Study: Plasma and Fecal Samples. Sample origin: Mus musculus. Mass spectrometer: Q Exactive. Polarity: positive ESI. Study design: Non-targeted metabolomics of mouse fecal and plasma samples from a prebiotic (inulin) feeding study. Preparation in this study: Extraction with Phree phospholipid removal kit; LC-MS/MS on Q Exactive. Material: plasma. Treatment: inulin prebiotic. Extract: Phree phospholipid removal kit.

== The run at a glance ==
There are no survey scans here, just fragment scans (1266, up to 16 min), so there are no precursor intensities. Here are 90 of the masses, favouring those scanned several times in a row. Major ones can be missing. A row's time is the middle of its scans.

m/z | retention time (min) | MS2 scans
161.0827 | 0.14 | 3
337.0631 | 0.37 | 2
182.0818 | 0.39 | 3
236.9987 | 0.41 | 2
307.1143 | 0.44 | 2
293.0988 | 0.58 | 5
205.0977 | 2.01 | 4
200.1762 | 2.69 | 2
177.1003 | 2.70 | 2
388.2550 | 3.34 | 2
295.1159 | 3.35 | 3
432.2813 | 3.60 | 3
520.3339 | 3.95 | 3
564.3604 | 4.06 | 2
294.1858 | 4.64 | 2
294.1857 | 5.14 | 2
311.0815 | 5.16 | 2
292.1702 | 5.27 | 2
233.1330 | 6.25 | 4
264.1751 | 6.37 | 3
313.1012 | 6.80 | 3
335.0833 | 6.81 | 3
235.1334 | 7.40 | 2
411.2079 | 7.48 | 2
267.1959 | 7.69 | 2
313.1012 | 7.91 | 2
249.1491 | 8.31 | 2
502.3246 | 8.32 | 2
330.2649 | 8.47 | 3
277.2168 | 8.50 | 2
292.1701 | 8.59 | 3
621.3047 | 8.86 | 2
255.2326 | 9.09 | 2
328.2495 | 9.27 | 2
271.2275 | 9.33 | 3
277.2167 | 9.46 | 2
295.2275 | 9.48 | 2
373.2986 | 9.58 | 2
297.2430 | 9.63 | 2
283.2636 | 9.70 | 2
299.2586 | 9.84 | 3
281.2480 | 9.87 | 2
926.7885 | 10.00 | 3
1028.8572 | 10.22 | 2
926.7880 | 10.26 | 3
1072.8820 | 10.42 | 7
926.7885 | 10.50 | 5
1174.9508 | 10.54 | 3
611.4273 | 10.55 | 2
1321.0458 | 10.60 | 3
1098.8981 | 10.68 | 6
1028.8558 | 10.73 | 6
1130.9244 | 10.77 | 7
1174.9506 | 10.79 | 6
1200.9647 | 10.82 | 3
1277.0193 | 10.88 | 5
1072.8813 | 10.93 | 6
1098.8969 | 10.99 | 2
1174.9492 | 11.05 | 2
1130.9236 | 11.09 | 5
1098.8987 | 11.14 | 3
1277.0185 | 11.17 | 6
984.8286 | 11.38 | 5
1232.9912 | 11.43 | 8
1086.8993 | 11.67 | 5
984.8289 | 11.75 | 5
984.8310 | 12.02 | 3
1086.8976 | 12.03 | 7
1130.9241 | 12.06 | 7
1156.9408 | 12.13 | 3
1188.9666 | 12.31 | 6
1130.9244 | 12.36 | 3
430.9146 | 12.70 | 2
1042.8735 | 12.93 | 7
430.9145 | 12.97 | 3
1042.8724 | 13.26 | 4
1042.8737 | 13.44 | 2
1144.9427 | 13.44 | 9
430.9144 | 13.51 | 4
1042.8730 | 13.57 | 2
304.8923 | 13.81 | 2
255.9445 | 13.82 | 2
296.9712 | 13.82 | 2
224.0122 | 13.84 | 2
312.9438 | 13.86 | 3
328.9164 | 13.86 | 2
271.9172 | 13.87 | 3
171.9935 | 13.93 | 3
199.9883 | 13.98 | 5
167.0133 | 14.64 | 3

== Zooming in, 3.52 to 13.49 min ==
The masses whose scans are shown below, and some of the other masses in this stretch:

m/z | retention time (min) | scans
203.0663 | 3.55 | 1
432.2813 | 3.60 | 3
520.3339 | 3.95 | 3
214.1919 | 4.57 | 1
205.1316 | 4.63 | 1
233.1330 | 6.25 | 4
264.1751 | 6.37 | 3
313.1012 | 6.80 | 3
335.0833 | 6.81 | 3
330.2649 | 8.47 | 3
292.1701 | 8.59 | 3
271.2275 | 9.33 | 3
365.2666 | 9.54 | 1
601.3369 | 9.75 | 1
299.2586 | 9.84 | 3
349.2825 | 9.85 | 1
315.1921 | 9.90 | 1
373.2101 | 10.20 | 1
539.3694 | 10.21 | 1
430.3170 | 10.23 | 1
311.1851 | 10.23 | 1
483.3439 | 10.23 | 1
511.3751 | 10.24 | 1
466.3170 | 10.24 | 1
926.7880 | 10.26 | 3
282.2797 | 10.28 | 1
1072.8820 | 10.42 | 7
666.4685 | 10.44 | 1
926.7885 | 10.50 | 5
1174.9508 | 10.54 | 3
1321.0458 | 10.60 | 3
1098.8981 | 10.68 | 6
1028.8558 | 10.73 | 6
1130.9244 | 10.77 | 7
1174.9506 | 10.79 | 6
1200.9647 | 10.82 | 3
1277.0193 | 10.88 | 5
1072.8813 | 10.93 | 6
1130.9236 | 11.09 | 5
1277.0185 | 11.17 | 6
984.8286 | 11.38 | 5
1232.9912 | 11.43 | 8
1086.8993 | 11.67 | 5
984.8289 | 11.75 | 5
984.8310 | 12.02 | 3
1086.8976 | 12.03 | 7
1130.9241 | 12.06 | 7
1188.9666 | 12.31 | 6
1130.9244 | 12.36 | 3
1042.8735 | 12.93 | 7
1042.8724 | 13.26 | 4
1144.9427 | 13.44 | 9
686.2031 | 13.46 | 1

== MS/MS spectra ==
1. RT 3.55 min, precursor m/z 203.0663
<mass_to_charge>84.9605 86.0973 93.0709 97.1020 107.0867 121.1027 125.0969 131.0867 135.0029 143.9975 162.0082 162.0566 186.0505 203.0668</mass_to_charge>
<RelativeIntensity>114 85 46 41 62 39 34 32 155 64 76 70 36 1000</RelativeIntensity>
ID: Mass differences fit C5H8 to 135.0029.

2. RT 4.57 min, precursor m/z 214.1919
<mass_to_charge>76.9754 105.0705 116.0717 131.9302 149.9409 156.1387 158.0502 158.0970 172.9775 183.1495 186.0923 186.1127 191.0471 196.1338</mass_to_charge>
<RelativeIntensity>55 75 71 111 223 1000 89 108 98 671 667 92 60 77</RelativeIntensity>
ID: Mass differences fit CH5N to 183.1495. Fragments with one fitting formula: 156.1387 C9H18NO+.

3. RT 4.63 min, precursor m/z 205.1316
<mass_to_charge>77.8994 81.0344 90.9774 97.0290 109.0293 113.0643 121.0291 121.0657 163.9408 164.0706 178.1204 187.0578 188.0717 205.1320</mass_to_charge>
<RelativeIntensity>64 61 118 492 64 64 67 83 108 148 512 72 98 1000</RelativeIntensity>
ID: Ion formula C10H18N2NaO+; adduct and structure open. This scan alone may not settle the call.

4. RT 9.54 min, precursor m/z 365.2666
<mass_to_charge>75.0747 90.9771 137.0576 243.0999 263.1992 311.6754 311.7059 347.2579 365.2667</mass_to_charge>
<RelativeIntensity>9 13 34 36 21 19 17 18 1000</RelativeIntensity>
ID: Best ion formula, uncertain: C20H38NaO4+. This ion alone may not settle the call.

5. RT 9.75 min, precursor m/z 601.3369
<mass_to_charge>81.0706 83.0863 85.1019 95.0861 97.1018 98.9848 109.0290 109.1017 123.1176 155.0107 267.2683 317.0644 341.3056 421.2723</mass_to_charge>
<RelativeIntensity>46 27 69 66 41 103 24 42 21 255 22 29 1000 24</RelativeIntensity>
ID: Probably LPI 18:0, C27H53O12P, as [M+H]+. Confidence 0.76.
Fragment ions:
341.3056 C21H41O3+
155.0107 C3H8O5P+
109.1017 C8H13+
98.9848 H4O4P+
97.1018 C7H13+
95.0861 C7H11+
85.1019 C6H13+
81.0706 C6H9+

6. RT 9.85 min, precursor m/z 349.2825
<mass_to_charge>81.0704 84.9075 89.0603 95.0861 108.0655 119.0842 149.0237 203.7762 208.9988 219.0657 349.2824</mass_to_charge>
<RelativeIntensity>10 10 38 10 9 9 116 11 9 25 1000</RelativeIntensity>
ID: Fragments with one fitting formula: 108.0655 C3H10NO3+, 95.0861 C7H11+, 89.0603 C4H9O2+, 81.0704 C6H9+. Commonly read as 89.0603 (polyethylene glycol unit), though other structures fit.

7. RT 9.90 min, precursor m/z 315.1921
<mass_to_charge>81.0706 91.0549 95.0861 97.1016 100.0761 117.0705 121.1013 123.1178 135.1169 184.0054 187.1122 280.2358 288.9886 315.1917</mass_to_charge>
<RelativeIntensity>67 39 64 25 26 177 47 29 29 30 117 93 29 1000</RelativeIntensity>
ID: Fragments with one fitting formula: 135.1169 C10H15+, 123.1178 C9H15+, 121.1013 C9H13+, 117.0705 C9H9+, 100.0761 C5H10NO+, 97.1016 C7H13+, 95.0861 C7H11+, 91.0549 C7H7+, 81.0706 C6H9+. Commonly read as 91.0549 (benzyl or tropylium), though other structures fit.

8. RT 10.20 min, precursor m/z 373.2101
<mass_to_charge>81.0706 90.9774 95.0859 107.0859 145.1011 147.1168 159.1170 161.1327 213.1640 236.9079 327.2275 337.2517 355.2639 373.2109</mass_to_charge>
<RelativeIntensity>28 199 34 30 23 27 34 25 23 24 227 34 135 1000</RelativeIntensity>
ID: Fragments with one fitting formula: 161.1327 C12H17+, 159.1170 C12H15+, 147.1168 C11H15+, 145.1011 C11H13+, 107.0859 C8H11+, 95.0859 C7H11+, 81.0706 C6H9+.

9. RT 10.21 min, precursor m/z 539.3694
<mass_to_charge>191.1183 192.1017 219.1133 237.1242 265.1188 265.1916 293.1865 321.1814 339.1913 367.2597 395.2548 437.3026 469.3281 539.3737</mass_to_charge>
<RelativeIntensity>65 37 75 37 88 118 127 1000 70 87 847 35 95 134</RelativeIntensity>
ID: Formula candidates: C29H51N2O7+, score 0.44.

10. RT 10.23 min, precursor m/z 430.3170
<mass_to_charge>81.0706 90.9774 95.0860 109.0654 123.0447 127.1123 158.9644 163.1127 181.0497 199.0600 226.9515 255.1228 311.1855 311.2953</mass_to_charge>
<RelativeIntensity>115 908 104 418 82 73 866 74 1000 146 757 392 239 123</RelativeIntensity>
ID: C23H44NO6+; most likely C23H40O6 as [M+NH4]+. No structure assigned. Some main peaks are unassigned, so the spectrum may be mixed.

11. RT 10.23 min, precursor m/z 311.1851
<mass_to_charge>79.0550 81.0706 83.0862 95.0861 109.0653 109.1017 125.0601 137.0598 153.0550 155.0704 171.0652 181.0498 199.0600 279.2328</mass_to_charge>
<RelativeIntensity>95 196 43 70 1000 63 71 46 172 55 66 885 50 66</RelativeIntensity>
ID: C17H27O5+; most likely C17H26O5 as [M+H]+. No structure assigned. Confidence 0.87.
Candidates for C17H26O5 [M+H]+, with the chance of each:
CC(C)COC(=O)C1=C(C(=O)OCC(C)C)C2(C)CCC1O2 11%
dibutyl 3-oxatricyclo[3.2.1.02,4]octane-6,7-dicarboxylate, CCCCOC(=O)C1C2CC(C3OC23)C1C(=O)OCCCC 5%
something else 84%
Fragment ions:
199.0600 C9H11O5+
181.0498 C9H9O4+
171.0652 C8H11O4+
155.0704 C8H11O3+
153.0550 C8H9O3+
137.0598 C8H9O2+
125.0601 C7H9O2+
109.1017 C8H13+
109.0653 C7H9O+
95.0861 C7H11+
83.0862 C6H11+
81.0706 C6H9+
79.0550 C6H7+

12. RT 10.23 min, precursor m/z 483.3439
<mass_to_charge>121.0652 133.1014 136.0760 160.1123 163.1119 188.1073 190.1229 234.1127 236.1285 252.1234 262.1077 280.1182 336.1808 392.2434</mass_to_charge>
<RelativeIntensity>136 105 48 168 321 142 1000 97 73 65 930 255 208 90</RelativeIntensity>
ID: Formula candidates: C26H47N2O6+, score 0.59. Under C26H47N2O6+: fragments: 262.1077 C14H16NO4+, 252.1234 C13H18NO4+, 236.1285 C13H18NO3+, 234.1127 C13H16NO3+, 190.1229 C12H16NO+, 188.1073 C12H14NO+, 163.1119 C11H15O+, 160.1123 C11H14N+, 136.0760 C8H10NO+, 133.1014 C10H13+, 121.0652 C8H9O+.

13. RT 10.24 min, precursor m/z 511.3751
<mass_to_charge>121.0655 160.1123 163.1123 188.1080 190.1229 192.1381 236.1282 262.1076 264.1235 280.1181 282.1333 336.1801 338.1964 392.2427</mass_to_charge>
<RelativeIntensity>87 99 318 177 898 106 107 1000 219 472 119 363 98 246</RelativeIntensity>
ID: Best ion formula, uncertain: C29H53NO4P+. What was isolated is the M+1 isotope of that ion.

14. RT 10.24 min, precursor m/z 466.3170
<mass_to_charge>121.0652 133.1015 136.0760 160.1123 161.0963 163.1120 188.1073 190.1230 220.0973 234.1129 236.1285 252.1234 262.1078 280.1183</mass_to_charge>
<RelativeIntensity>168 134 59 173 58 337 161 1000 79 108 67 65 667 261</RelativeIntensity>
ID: Formula candidates: C26H44NO6+, score 0.83. Under C26H44NO6+: assigned product ions: 280.1183 C14H18NO5+, 252.1234 C13H18NO4+, 236.1285 C13H18NO3+, 234.1129 C13H16NO3+, 220.0973 C12H14NO3+, 190.1230 C12H16NO+, 188.1073 C12H14NO+, 163.1120 C11H15O+, 161.0963 C11H13O+, 160.1123 C11H14N+, 136.0760 C8H10NO+, 133.1015 C10H13+, 121.0652 C8H9O+.

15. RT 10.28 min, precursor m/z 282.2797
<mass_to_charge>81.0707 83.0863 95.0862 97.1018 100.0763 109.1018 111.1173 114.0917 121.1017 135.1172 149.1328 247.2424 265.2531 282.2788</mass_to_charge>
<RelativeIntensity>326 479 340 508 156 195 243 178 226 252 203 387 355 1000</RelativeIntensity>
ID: Tentatively the lipid FA 18:1 amide (C18H35NO, [M+H]+). Confidence 0.52.
Fragment ions:
282.2788 C18H36NO+ (precursor)
265.2531 C18H33O+ (loss of NH3)
247.2424 C18H31+ (loss of H2O + NH3)
149.1328 C11H17+
135.1172 C10H15+
121.1017 C9H13+
114.0917 C6H12NO+
111.1173 C8H15+
109.1018 C8H13+
100.0763 C5H10NO+
97.1018 C7H13+
95.0862 C7H11+
83.0863 C6H11+
81.0707 C6H9+

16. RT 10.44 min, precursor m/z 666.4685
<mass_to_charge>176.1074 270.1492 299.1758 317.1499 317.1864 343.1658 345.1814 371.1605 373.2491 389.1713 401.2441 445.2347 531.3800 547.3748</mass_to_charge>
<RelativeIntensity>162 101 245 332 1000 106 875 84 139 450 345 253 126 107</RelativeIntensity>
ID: Best ion formula, uncertain: C36H64N3O8+. Confidence 0.63.
Fragment ions:
547.3748 C31H51N2O6+
531.3800 C31H51N2O5+
373.2491 C22H33N2O3+
345.1814 C19H25N2O4+
343.1658 C19H23N2O4+
317.1864 C18H25N2O3+
317.1499 C17H21N2O4+
299.1758 C18H23N2O2+
270.1492 C17H20NO2+
176.1074 C11H14NO+

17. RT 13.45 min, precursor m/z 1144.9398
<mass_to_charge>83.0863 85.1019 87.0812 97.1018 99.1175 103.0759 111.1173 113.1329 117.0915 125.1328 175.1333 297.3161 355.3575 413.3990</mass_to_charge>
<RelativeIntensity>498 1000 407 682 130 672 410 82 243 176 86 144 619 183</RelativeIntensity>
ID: Fragments with one fitting formula: 125.1328 C9H17+, 117.0915 C6H13O2+, 113.1329 C8H17+, 111.1173 C8H15+, 103.0759 C5H11O2+, 99.1175 C7H15+, 97.1018 C7H13+, 87.0812 C5H11O+, 85.1019 C6H13+, 83.0863 C6H11+.

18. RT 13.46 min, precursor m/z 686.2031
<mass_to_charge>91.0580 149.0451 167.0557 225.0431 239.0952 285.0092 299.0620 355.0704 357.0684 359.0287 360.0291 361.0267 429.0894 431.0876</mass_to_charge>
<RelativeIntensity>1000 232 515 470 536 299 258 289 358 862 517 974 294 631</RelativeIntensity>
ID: Fragments with one fitting formula: 149.0451 C5H9O5+.

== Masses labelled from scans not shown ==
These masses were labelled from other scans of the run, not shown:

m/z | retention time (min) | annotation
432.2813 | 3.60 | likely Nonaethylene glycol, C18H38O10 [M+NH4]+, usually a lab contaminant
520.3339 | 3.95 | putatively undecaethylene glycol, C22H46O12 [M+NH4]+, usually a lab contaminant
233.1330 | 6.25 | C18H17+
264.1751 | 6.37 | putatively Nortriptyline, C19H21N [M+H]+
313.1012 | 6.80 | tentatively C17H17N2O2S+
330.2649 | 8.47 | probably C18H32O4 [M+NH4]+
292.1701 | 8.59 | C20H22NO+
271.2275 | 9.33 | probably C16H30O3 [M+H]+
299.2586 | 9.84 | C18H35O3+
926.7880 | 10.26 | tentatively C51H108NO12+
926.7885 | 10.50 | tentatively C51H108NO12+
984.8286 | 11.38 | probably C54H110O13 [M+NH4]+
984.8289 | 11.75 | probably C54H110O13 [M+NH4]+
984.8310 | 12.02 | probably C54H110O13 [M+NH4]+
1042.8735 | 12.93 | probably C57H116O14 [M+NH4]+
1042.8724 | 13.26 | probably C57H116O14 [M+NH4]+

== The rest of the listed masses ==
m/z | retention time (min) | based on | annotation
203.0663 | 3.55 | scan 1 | unlabelled
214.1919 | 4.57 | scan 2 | unlabelled
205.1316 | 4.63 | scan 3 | probably C10H18N2NaO+
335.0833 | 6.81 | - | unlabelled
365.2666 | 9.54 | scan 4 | tentatively C20H38NaO4+
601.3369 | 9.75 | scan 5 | likely LPI 18:0, C27H53O12P [M+H]+
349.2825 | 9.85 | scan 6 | unlabelled
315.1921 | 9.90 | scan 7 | unlabelled
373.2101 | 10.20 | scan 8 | unlabelled
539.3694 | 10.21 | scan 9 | unlabelled
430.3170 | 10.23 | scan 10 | probably C23H40O6 [M+NH4]+ (the spectrum may be mixed)
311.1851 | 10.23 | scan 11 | probably C17H26O5 [M+H]+
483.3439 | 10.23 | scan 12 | unlabelled
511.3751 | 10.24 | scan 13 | perhaps an isotope peak of C29H53NO4P+
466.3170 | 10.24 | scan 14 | unlabelled
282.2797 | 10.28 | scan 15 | tentatively FA 18:1 amide, C18H35NO [M+H]+, usually a lab contaminant
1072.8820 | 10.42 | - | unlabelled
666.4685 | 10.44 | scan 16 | tentatively C36H64N3O8+
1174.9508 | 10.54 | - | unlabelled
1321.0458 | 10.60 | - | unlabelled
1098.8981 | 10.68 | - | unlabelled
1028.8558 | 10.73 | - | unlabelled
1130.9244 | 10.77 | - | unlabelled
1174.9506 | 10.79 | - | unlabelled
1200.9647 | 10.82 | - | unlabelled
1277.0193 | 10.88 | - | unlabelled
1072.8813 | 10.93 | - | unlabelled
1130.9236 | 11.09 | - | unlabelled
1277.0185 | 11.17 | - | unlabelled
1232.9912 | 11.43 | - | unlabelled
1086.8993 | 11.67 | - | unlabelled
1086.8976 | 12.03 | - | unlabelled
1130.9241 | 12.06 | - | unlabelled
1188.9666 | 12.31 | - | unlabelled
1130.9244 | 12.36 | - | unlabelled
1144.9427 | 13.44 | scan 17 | unlabelled
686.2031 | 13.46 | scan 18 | unlabelled